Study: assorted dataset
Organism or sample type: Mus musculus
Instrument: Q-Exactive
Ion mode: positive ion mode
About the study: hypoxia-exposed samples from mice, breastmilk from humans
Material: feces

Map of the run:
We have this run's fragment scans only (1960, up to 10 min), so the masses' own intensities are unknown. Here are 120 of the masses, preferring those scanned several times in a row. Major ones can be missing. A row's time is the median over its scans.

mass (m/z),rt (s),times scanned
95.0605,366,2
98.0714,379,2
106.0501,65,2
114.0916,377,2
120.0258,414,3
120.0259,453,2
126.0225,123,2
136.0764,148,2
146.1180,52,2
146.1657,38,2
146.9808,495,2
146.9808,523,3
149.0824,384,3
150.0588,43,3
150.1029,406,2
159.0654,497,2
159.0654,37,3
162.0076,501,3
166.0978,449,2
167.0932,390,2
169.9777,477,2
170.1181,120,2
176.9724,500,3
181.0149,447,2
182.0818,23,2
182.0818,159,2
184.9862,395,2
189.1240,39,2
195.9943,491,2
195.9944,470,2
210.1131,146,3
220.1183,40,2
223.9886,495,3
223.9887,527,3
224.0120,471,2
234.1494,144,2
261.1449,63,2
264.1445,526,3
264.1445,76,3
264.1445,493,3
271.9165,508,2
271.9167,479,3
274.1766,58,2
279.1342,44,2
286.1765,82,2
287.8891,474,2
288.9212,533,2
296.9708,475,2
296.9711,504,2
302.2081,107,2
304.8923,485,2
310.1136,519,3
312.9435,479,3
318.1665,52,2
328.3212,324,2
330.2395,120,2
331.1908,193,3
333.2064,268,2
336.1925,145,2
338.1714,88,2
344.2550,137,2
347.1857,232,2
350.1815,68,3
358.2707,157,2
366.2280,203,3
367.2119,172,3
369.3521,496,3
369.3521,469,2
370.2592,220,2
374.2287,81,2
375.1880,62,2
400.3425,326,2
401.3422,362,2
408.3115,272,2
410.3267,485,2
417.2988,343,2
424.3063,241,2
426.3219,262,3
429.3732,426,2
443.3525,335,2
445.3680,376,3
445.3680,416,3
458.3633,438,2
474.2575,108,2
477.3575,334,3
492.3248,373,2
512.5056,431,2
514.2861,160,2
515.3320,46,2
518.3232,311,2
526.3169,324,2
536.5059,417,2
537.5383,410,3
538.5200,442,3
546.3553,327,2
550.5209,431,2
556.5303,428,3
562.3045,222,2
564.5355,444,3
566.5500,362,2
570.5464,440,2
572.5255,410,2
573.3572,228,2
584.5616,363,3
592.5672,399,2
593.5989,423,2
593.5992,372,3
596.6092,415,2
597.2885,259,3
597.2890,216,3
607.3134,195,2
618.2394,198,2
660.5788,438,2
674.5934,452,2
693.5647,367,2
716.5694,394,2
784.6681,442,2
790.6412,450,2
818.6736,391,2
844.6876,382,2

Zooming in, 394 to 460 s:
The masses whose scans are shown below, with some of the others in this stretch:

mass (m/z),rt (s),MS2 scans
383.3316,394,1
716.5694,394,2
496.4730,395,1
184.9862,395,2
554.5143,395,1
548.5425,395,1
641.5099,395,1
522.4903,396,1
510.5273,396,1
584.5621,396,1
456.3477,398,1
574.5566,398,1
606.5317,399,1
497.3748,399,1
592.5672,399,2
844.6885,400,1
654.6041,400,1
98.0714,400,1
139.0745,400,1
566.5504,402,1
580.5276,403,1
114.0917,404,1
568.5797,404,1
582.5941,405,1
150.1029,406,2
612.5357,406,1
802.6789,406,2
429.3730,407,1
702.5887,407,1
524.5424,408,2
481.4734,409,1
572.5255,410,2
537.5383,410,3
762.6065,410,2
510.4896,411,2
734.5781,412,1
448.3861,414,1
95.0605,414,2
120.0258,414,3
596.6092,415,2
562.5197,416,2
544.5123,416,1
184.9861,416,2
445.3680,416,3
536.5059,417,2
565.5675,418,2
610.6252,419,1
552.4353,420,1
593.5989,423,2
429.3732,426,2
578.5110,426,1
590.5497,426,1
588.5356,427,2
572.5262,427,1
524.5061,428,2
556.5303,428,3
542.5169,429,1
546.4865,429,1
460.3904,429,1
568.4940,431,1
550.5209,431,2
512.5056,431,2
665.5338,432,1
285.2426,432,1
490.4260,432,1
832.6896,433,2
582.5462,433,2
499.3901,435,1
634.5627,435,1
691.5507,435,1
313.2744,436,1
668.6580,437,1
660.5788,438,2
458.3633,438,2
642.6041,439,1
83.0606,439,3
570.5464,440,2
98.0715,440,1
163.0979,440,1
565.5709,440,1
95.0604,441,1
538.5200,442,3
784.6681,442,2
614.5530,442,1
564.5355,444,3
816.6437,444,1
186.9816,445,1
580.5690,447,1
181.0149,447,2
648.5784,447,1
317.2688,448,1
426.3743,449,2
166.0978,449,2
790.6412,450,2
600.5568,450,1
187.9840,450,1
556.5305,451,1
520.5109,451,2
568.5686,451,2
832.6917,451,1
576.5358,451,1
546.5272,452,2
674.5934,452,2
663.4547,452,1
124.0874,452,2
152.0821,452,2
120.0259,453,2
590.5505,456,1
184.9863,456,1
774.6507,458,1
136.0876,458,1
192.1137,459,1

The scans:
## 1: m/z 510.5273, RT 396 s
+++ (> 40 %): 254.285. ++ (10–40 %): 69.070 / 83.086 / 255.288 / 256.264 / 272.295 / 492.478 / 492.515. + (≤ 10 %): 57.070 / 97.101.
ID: By mass alone: 97.101 C7H13+, 83.086 C6H11+, 69.070 C5H9+, 57.070 C4H9+. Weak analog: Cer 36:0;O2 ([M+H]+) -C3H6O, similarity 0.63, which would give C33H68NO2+.

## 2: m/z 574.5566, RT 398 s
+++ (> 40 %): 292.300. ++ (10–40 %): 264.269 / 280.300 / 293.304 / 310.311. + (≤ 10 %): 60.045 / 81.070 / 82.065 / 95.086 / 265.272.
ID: A weak lead: Cer 38:2;O2, C38H73NO3, [M+H-H2O]+.
Peak assignments:
  310.311 C20H40NO+
  292.300 C20H38N+
  280.300 C19H38N+
  264.269 C18H34N+
  82.065 C5H8N+

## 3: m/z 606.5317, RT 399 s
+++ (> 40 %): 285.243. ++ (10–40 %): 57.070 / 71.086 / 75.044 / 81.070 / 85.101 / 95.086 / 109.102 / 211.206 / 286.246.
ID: Formula candidates: C34H72NO7+, score 0.62. If C34H72NO7+: assigned product ions: 285.243 C17H33O3+, 211.206 C14H27O+, 109.102 C8H13+, 95.086 C7H11+, 85.101 C6H13+, 81.070 C6H9+, 75.044 C3H7O2+, 71.086 C5H11+, 57.070 C4H9+.

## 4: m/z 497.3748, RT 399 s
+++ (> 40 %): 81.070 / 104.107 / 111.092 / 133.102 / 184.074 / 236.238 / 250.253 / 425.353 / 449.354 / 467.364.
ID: Neutral losses: CH2O to 467.364. By mass alone: 133.102 C10H13+, 111.092 C6H11N2+, 104.107 C5H14NO+, 81.070 C6H9+. Possible markers: 104.107 (choline).

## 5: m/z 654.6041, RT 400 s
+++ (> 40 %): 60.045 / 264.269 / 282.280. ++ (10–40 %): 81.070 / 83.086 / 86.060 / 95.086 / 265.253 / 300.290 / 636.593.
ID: A weak lead: Cer 40:1;O4, C40H79NO5, [M+H]+.
Peak assignments:
  636.593 C40H78NO4+ (loss of H2O)
  300.290 C18H38NO2+
  282.280 C18H36NO+
  265.253 C18H33O+
  264.269 C18H34N+
  95.086 C7H11+
  86.060 C4H8NO+
  83.086 C6H11+
  81.070 C6H9+
  60.045 C2H6NO+

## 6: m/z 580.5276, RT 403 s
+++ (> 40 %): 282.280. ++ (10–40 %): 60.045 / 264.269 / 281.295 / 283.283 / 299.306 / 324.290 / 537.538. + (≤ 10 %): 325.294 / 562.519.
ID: By mass alone: 60.045 C2H6NO+.

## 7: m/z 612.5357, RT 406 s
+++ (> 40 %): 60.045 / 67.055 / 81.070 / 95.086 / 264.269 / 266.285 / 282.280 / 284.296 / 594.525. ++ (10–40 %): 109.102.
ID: Ion formula probably C40H70NO3+. Another ion of the same compound would help confirm this.
Peak assignments:
  594.525 C40H68NO2+ (loss of H2O)
  284.296 C18H38NO+
  282.280 C18H36NO+
  266.285 C18H36N+
  264.269 C18H34N+
  109.102 C8H13+
  95.086 C7H11+
  81.070 C6H9+
  67.055 C5H7+
  60.045 C2H6NO+

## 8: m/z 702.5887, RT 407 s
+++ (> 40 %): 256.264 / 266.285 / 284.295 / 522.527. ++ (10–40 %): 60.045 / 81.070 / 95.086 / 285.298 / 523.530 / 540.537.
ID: A weak lead: HexCer 34:0;O2, C40H79NO8, [M+H]+. A better scan would help confirm this.
Peak assignments:
  540.537 C34H70NO3+
  522.527 C34H68NO2+
  284.295 C18H38NO+
  266.285 C18H36N+
  256.264 C16H34NO+
  95.086 C7H11+
  81.070 C6H9+
  60.045 C2H6NO+

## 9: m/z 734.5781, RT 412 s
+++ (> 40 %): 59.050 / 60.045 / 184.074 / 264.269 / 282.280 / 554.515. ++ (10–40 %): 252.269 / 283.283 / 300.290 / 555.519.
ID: Neutral losses: C6H12O6 to 554.515. By mass alone: 60.045 C2H6NO+, 59.050 C3H7O+.

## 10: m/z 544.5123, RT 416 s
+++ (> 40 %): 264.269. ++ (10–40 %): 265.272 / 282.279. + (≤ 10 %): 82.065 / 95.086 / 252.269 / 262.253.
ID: A weak lead: Cer 36:3;O2, C36H67NO3, [M+H-H2O]+.
Peak assignments:
  282.279 C18H36NO+
  264.269 C18H34N+
  262.253 C18H32N+
  252.269 C17H34N+
  82.065 C5H8N+

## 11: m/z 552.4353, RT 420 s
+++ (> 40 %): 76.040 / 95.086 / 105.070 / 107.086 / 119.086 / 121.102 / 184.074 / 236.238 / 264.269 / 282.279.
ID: By mass alone: 121.102 C9H13+, 119.086 C9H11+, 107.086 C8H11+, 105.070 C8H9+, 95.086 C7H11+, 76.040 C2H6NO2+.

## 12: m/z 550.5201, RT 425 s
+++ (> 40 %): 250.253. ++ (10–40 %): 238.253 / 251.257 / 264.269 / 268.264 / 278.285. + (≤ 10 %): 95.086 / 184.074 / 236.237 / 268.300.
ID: C35H68NO3+; most likely C35H67NO3 as [M+H]+. No structure assigned. Class: Sphingolipids. A better scan would help confirm this.
Peak assignments:
  278.285 C19H36N+
  268.300 C18H38N+
  268.264 C17H34NO+
  264.269 C18H34N+
  250.253 C17H32N+
  238.253 C16H32N+
  236.237 C16H30N+
  95.086 C7H11+

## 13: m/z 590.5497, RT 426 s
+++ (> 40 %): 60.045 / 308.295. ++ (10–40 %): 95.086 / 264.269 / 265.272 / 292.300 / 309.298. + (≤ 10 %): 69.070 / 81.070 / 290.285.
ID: Ion formula probably C38H72NO3+.
Peak assignments:
  308.295 C20H38NO+
  292.300 C20H38N+
  290.285 C20H36N+
  264.269 C18H34N+
  95.086 C7H11+
  81.070 C6H9+
  69.070 C5H9+
  60.045 C2H6NO+

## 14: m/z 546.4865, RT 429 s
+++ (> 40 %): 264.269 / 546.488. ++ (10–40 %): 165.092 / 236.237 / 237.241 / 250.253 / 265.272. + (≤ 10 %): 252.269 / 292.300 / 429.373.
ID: A weak lead: Cer 33:1;O2, C33H65NO3, [M+Na]+. Another ion of the same compound would help confirm this.
Peak assignments:
  546.488 C33H65NNaO3+ (precursor)
  292.300 C20H38N+
  264.269 C18H34N+
  252.269 C17H34N+
  250.253 C17H32N+
  236.237 C16H30N+
  165.092 C10H13O2+

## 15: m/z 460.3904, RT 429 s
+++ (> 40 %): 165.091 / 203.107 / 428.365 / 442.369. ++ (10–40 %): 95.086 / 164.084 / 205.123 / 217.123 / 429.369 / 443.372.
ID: Neutral losses: CH4O to 428.365. By mass alone: 95.086 C7H11+.

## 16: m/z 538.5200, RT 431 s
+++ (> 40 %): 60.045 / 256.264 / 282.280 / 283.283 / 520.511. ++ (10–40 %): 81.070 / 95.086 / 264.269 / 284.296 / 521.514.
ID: The fragments point to ceramide: Cer 18:1;O2/16:0, C34H67NO3, [M+H]+.
Peak assignments:
  520.511 C34H66NO2+ (loss of H2O)
  284.296 C18H38NO+
  282.280 C18H36NO+
  264.269 C18H34N+
  256.264 C16H34NO+
  95.086 C7H11+
  81.070 C6H9+
  60.045 C2H6NO+

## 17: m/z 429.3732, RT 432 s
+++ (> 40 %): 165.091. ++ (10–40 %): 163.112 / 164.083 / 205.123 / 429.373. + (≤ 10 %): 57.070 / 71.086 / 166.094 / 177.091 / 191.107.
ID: Ion formula C29H49O2+; adduct and structure open. Class: Prenol lipids.
Peak assignments:
  429.373 C29H49O2+ (precursor)
  205.123 C13H17O2+
  191.107 C12H15O2+
  177.091 C11H13O2+
  165.091 C10H13O2+
  164.083 C10H12O2+•
  163.112 C11H15O+
  71.086 C5H11+
  57.070 C4H9+

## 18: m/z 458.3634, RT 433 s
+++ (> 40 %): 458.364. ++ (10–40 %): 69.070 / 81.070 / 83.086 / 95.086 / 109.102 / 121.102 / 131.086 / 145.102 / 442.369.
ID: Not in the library, but it fragments like a known compound (CC(C)CCCC(C)C1CCC2C3CC=C4CC(NC(CO)C(=O)O)CCC4(C)C3CCC12C) offset by -16.0313 = -CH4. Formula C29H47NO3, [M+H]+. Treat the relationship as a lead only.
Peak assignments:
  458.364 C29H48NO3+ (precursor)
  145.102 C11H13+
  131.086 C10H11+
  121.102 C9H13+
  109.102 C8H13+
  95.086 C7H11+
  83.086 C6H11+
  81.070 C6H9+
  69.070 C5H9+

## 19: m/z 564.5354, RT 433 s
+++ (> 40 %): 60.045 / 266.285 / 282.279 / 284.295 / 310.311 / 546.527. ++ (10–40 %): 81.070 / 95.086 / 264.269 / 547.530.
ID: Level 3: Cer 18:1;O2/18:1 | C36H69NO3 | [M+H]+.
Peak assignments:
  546.527 C36H68NO2+ (loss of H2O)
  310.311 C20H40NO+
  284.295 C18H38NO+
  282.279 C18H36NO+
  266.285 C18H36N+
  264.269 C18H34N+
  95.086 C7H11+
  81.070 C6H9+
  60.045 C2H6NO+

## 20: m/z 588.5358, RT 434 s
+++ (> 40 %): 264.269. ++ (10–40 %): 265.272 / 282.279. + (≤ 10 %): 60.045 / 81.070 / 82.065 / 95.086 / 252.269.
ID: C38H70NO3+; most likely C38H69NO3 as [M+H]+. No structure assigned. Class: Sphingolipids.
Peak assignments:
  282.279 C18H36NO+
  264.269 C18H34N+
  252.269 C17H34N+
  82.065 C5H8N+
  60.045 C2H6NO+

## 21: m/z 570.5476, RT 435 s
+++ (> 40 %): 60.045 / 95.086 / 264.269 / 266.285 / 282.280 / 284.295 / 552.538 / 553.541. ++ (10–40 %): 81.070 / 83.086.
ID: C35H72NO4+; most likely C35H71NO4 as [M+H]+. No structure assigned. Class: Sphingolipids.
Peak assignments:
  552.538 C35H70NO3+ (loss of H2O)
  284.295 C18H38NO+
  282.280 C18H36NO+
  266.285 C18H36N+
  264.269 C18H34N+
  95.086 C7H11+
  83.086 C6H11+
  81.070 C6H9+
  60.045 C2H6NO+

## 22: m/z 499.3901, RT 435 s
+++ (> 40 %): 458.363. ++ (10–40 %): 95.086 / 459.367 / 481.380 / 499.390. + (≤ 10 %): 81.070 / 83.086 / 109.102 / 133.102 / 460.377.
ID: Ion formula probably C31H51N2O3+. Another ion of the same compound would help confirm this.
Peak assignments:
  499.390 C31H51N2O3+ (precursor)
  481.380 C31H49N2O2+ (loss of H2O)
  458.363 C29H48NO3+ (loss of C2H3N)
  133.102 C10H13+
  109.102 C8H13+
  95.086 C7H11+
  83.086 C6H11+
  81.070 C6H9+

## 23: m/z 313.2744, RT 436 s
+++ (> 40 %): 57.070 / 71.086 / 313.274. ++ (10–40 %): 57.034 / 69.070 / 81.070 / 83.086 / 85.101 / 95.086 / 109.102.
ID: Ion formula C19H37O3+; adduct and structure open. Class: Glycerolipids.
Peak assignments:
  313.274 C19H37O3+ (precursor)
  109.102 C8H13+
  95.086 C7H11+
  85.101 C6H13+
  83.086 C6H11+
  81.070 C6H9+
  71.086 C5H11+
  69.070 C5H9+
  57.070 C4H9+
  57.034 C3H5O+

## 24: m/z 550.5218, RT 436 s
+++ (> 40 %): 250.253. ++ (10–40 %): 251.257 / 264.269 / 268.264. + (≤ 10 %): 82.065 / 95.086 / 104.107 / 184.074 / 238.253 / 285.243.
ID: C35H68NO3+; most likely C35H67NO3 as [M+H]+. No structure assigned.
Peak assignments:
  285.243 C17H33O3+
  268.264 C17H34NO+
  264.269 C18H34N+
  250.253 C17H32N+
  238.253 C16H32N+
  82.065 C5H8N+

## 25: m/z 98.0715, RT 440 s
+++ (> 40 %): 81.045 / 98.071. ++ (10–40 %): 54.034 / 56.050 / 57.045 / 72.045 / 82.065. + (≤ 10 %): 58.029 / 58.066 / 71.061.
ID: Ion formula C4H8N3+; adduct and structure open.
Peak assignments:
  98.071 C4H8N3+ (precursor)
  81.045 C4H5N2+ (loss of NH3)
  71.061 C3H7N2+ (loss of HCN)
  58.066 C3H8N+ (loss of CN2)
  57.045 C2H5N2+ (loss of C2H3N)
  56.050 C3H6N+ (loss of CH2N2)
  54.034 C3H4N+ (loss of CH4N2)

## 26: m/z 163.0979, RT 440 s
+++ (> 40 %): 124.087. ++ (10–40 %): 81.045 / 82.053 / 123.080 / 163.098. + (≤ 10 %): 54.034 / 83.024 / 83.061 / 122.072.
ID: Ion formula C8H11N4+; adduct and structure open.
Peak assignments:
  163.098 C8H11N4+ (precursor)
  124.087 C6H10N3+ (loss of C2HN)
  123.080 C6H9N3+•
  122.072 C6H8N3+ (loss of C2H3N)
  83.061 C4H7N2+ (loss of C4H4N2)
  81.045 C4H5N2+ (loss of C4H6N2)
  54.034 C3H4N+

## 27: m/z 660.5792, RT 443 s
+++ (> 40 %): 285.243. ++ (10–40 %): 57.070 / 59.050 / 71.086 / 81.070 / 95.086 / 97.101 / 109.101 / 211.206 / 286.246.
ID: C38H78NO7+; most likely C38H74O7 as [M+NH4]+. No structure assigned.
Peak assignments:
  285.243 C17H33O3+
  211.206 C14H27O+
  109.101 C8H13+
  97.101 C7H13+
  95.086 C7H11+
  81.070 C6H9+
  71.086 C5H11+
  59.050 C3H7O+
  57.070 C4H9+

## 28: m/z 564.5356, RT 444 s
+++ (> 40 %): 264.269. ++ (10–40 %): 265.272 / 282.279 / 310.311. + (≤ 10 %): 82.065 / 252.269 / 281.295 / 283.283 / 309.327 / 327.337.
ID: Cer 18:1;O2/18:1, C36H69NO3, [M+H]+; ceramide by its class-specific fragments.
Peak assignments:
  310.311 C20H40NO+
  282.279 C18H36NO+
  264.269 C18H34N+
  252.269 C17H34N+
  82.065 C5H8N+

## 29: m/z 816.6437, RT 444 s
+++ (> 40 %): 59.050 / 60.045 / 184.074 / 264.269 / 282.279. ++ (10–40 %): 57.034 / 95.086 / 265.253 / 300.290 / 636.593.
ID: By mass alone: 95.086 C7H11+, 60.045 C2H6NO+, 59.050 C3H7O+, 57.034 C3H5O+.

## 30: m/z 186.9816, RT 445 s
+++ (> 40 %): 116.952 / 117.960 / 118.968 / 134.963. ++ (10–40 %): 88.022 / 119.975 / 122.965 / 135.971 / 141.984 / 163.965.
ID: Reads as inorganic or metal-containing ion.

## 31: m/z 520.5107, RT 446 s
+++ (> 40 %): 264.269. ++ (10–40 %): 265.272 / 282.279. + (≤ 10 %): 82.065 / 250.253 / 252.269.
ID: ceramide; Cer 18:1;O2/16:0; C34H67NO3; [M+H-H2O]+.
Peak assignments:
  282.279 C18H36NO+
  264.269 C18H34N+
  252.269 C17H34N+
  250.253 C17H32N+
  82.065 C5H8N+

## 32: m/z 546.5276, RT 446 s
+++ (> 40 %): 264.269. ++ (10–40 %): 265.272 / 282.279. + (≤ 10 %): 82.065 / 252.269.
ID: Level 3: Cer 18:1;O2/18:1 | C36H69NO3 | [M+H-H2O]+.
Peak assignments:
  282.279 C18H36NO+
  264.269 C18H34N+
  252.269 C17H34N+
  82.065 C5H8N+

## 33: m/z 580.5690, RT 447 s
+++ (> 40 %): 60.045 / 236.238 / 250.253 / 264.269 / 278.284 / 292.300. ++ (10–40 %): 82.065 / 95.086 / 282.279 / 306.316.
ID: Cer 37:1;O2, C37H73NO3, [M+H]+; ceramide by its class-specific fragments. Only the total of carbons and double bonds is known.
Peak assignments:
  306.316 C21H40N+
  292.300 C20H38N+
  282.279 C18H36NO+
  278.284 C19H36N+
  264.269 C18H34N+
  250.253 C17H32N+
  236.238 C16H30N+
  95.086 C7H11+
  82.065 C5H8N+
  60.045 C2H6NO+

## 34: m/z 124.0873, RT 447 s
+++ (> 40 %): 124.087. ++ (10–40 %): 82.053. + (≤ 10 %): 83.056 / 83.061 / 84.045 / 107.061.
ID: Ion formula C6H10N3+; adduct and structure open.
Peak assignments:
  124.087 C6H10N3+ (precursor)
  107.061 C6H7N2+ (loss of NH3)
  83.061 C4H7N2+ (loss of C2H3N)

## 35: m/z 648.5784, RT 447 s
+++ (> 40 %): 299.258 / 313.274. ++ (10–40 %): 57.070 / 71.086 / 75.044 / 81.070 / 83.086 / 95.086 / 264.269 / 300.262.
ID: Formula candidates: C37H78NO7+, score 0.62. If right, neutral C37H74O7, [M+NH4]+. If C37H78NO7+: assigned ions: 313.274 C19H37O3+, 299.258 C18H35O3+, 264.269 C18H34N+, 95.086 C7H11+, 83.086 C6H11+, 81.070 C6H9+, 75.044 C3H7O2+, 71.086 C5H11+, 57.070 C4H9+.

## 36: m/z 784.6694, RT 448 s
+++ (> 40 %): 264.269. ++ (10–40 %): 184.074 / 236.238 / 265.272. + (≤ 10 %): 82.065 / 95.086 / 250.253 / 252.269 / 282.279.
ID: Lipid: HexCer 18:1;O2/22:0 (C46H89NO8, [M+H]+). Double-bond positions are not determined.
Peak assignments:
  282.279 C18H36NO+
  264.269 C18H34N+
  252.269 C17H34N+
  250.253 C17H32N+
  236.238 C16H30N+
  82.065 C5H8N+

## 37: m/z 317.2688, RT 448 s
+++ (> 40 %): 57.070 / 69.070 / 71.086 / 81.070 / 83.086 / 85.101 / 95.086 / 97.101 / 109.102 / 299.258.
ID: A weak lead: MG 15:0, C18H36O4, [M+H]+.
Peak assignments:
  299.258 C18H35O3+ (loss of H2O)
  109.102 C8H13+
  97.101 C7H13+
  95.086 C7H11+
  85.101 C6H13+
  83.086 C6H11+
  81.070 C6H9+
  71.086 C5H11+
  69.070 C5H9+
  57.070 C4H9+

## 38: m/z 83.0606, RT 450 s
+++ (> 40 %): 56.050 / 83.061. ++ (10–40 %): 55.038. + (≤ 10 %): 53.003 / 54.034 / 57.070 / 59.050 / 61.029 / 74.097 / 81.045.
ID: C4H7N2+; most likely C4H6N2 as [M+H]+. No structure assigned.
Candidates for C4H6N2 [M+H]+, with the chance of each:
  1-Methylimidazole, Cn1ccnc1 0.18
  4-methylimidazole, Cc1cnc[nH]1 0.07
  none of these 0.75
Peak assignments:
  83.061 C4H7N2+ (precursor)
  56.050 C3H6N+ (loss of HCN)
  54.034 C3H4N+ (loss of CH3N)

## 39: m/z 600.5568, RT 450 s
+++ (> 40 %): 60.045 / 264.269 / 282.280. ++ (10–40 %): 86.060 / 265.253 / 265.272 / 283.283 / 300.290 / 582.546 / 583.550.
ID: C36H74NO5+; most likely C36H73NO5 as [M+H]+. No structure assigned.
Peak assignments:
  582.546 C36H72NO4+ (loss of H2O)
  300.290 C18H38NO2+
  282.280 C18H36NO+
  265.253 C18H33O+
  264.269 C18H34N+
  86.060 C4H8NO+
  60.045 C2H6NO+

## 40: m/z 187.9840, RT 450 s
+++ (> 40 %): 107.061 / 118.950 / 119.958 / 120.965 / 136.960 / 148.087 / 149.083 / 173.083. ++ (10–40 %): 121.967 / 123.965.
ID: Unknown.

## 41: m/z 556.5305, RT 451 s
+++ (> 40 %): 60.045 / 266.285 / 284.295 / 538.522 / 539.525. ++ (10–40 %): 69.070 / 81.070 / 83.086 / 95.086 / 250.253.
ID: C34H70NO4+; most likely C34H69NO4 as [M+H]+. No structure assigned.
Peak assignments:
  538.522 C34H68NO3+ (loss of H2O)
  284.295 C18H38NO+
  266.285 C18H36N+
  250.253 C17H32N+
  95.086 C7H11+
  83.086 C6H11+
  81.070 C6H9+
  69.070 C5H9+
  60.045 C2H6NO+

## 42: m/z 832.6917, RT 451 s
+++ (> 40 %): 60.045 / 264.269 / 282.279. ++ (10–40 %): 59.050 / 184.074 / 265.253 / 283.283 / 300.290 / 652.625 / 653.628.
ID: C47H94NO10+; most likely C47H93NO10 as [M+H]+. No structure assigned. Class: Sphingolipids.
Peak assignments:
  652.625 C41H82NO4+
  300.290 C18H38NO2+
  282.279 C18H36NO+
  265.253 C18H33O+
  264.269 C18H34N+
  60.045 C2H6NO+
  59.050 C3H7O+

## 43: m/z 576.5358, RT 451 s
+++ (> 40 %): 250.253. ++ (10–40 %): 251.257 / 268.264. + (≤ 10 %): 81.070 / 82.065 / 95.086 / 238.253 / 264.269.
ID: A weak lead: Cer 37:2;O3, C37H71NO4, [M+H-H2O]+.
Peak assignments:
  268.264 C17H34NO+
  264.269 C18H34N+
  250.253 C17H32N+
  238.253 C16H32N+
  82.065 C5H8N+

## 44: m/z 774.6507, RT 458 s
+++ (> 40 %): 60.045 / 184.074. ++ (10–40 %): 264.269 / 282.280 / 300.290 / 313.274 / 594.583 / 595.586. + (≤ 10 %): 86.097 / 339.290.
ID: By mass alone: 86.097 C5H12N+, 60.045 C2H6NO+.

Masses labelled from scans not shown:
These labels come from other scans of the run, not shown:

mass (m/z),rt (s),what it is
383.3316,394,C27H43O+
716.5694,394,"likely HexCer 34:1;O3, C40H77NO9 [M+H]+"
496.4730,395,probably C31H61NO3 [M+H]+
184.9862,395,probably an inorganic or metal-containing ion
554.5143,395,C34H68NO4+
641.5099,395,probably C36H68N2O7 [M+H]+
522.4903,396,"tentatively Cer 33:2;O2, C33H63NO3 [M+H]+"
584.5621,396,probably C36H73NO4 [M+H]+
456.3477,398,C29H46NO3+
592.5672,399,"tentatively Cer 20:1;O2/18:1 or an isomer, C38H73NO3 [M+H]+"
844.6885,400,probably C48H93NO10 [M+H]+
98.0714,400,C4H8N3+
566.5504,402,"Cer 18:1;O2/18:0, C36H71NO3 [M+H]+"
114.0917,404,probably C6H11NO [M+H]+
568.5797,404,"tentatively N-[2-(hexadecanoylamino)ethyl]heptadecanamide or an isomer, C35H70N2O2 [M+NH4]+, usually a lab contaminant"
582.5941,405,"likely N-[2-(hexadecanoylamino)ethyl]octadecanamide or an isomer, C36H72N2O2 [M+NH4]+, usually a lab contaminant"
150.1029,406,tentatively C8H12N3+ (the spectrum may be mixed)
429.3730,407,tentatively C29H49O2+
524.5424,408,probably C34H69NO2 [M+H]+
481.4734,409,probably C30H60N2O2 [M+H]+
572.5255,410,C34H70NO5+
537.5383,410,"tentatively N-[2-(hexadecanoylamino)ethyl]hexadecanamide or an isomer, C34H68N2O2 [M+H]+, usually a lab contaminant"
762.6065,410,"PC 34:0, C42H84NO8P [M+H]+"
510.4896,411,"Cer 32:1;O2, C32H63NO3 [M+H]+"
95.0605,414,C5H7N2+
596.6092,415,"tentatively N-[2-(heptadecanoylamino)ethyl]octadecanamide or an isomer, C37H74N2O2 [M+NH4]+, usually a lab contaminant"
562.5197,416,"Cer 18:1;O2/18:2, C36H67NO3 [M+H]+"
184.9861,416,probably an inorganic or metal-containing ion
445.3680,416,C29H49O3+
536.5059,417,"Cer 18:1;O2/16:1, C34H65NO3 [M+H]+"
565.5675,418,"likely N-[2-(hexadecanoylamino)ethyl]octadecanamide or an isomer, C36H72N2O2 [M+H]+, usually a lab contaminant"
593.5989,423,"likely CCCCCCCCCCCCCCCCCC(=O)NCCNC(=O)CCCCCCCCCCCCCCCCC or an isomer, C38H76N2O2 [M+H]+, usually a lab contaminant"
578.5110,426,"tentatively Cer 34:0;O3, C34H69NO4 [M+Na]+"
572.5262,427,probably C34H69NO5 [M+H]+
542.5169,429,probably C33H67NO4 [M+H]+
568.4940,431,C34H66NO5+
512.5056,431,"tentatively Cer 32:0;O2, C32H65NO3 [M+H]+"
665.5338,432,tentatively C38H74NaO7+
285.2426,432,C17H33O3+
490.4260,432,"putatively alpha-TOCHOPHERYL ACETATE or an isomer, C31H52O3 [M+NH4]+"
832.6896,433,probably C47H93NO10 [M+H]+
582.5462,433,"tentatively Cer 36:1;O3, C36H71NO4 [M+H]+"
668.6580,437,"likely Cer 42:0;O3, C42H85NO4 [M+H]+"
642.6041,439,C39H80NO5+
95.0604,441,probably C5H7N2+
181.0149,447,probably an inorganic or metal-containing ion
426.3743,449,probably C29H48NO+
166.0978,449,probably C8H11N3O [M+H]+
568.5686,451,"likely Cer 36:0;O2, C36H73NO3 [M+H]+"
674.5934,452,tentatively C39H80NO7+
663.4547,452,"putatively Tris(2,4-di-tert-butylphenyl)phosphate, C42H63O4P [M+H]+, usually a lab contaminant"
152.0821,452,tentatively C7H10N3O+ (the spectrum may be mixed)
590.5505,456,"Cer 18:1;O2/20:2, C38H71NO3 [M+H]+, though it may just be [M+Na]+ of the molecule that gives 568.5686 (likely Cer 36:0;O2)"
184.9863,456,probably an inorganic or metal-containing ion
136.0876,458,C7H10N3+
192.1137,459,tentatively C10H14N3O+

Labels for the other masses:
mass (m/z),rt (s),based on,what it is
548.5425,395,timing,probably [M+H-2H2O]+ of the molecule that gives 584.5621 (C36H73NO4)
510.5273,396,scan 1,unlabelled
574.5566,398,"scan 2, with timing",probably [M+H-H2O]+ of the molecule that gives 592.5672 (tentatively Cer 20:1;O2/18:1 or an isomer)
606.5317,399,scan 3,unlabelled
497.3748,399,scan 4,unlabelled
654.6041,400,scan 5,"tentatively Cer 40:1;O4, C40H79NO5 [M+H]+"
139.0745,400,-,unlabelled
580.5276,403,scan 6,unlabelled
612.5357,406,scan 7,tentatively C40H70NO3+
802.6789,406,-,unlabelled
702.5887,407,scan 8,"tentatively HexCer 34:0;O2, C40H79NO8 [M+H]+"
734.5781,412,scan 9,unlabelled
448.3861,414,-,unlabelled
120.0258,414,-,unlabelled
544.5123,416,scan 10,"tentatively Cer 36:3;O2, C36H67NO3 [M+H-H2O]+"
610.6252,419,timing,"probably [M+NH4]+ of the molecule that gives 593.5989 (C38H76N2O2), usually a lab contaminant"
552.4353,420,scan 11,unlabelled
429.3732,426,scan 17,C29H49O2+
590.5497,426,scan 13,tentatively C38H72NO3+
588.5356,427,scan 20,probably C38H69NO3 [M+H]+
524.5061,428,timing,probably [M+H]+ of the molecule that gives 546.4865 (tentatively Cer 33:1;O2)
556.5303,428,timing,probably [M+H]+ of the molecule that gives 578.5110 (tentatively Cer 34:0;O3)
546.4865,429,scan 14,"tentatively Cer 33:1;O2, C33H65NO3 [M+Na]+"
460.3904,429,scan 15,unlabelled
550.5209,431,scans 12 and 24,probably C35H67NO3 [M+H]+
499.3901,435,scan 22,tentatively C31H51N2O3+
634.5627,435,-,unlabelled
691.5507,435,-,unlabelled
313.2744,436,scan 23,C19H37O3+
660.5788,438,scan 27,probably C38H74O7 [M+NH4]+
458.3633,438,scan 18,probably C29H47NO3 [M+H]+
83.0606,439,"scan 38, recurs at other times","probably C4H6N2 [M+H]+ (perhaps background, or a peak's tail)"
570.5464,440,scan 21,probably C35H71NO4 [M+H]+
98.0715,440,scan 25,C4H8N3+
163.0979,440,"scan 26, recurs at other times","C8H11N4+ (perhaps background, or a peak's tail)"
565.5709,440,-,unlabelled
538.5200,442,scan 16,"Cer 18:1;O2/16:0, C34H67NO3 [M+H]+"
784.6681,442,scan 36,"HexCer 18:1;O2/22:0, C46H89NO8 [M+H]+"
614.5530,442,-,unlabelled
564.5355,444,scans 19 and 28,"Cer 18:1;O2/18:1, C36H69NO3 [M+H]+"
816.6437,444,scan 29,unlabelled
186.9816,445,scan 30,probably an inorganic or metal-containing ion
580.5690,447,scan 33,"Cer 37:1;O2, C37H73NO3 [M+H]+"
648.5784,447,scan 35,unlabelled
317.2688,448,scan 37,"tentatively MG 15:0, C18H36O4 [M+H]+"
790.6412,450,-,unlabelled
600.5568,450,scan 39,probably C36H73NO5 [M+H]+
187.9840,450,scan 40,unlabelled
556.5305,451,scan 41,probably C34H69NO4 [M+H]+
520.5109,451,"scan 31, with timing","Cer 18:1;O2/16:0, C34H67NO3 [M+H-H2O]+, though it may just be [M+H-2H2O]+ of the molecule that gives 556.5305 (C34H69NO4)"
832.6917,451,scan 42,probably C47H93NO10 [M+H]+
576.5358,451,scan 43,"tentatively Cer 37:2;O3, C37H71NO4 [M+H-H2O]+"
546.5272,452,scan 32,"Cer 18:1;O2/18:1, C36H69NO3 [M+H-H2O]+"
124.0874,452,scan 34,C6H10N3+
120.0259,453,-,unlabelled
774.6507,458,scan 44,unlabelled

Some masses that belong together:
- At 396 s, 2 masses probably come from one molecule, C36H73NO4: 584.5621 [M+H]+ and 548.5425 [M+H-2H2O]+.
- At 399 s, 2 masses probably come from one molecule, tentatively Cer 20:1;O2/18:1 or an isomer (C38H73NO3): 592.5672 [M+H]+ and 574.5566 [M+H-H2O]+.
- At 423 s, 2 masses probably come from one molecule, likely CCCCCCCCCCCCCCCCCC(=O)NCCNC(=O)CCCCCCCCCCCCCCCCC or an isomer (C38H76N2O2), usually a lab contaminant: 593.5989 [M+H]+ and 610.6252 [M+NH4]+.
- At 426 s, 2 masses probably come from one molecule, tentatively Cer 34:0;O3 (C34H69NO4): 578.5110 [M+Na]+ and 556.5303 [M+H]+.
- At 429 s, 2 masses probably come from one molecule, tentatively Cer 33:1;O2 (C33H65NO3): 546.4865 [M+Na]+ and 524.5061 [M+H]+.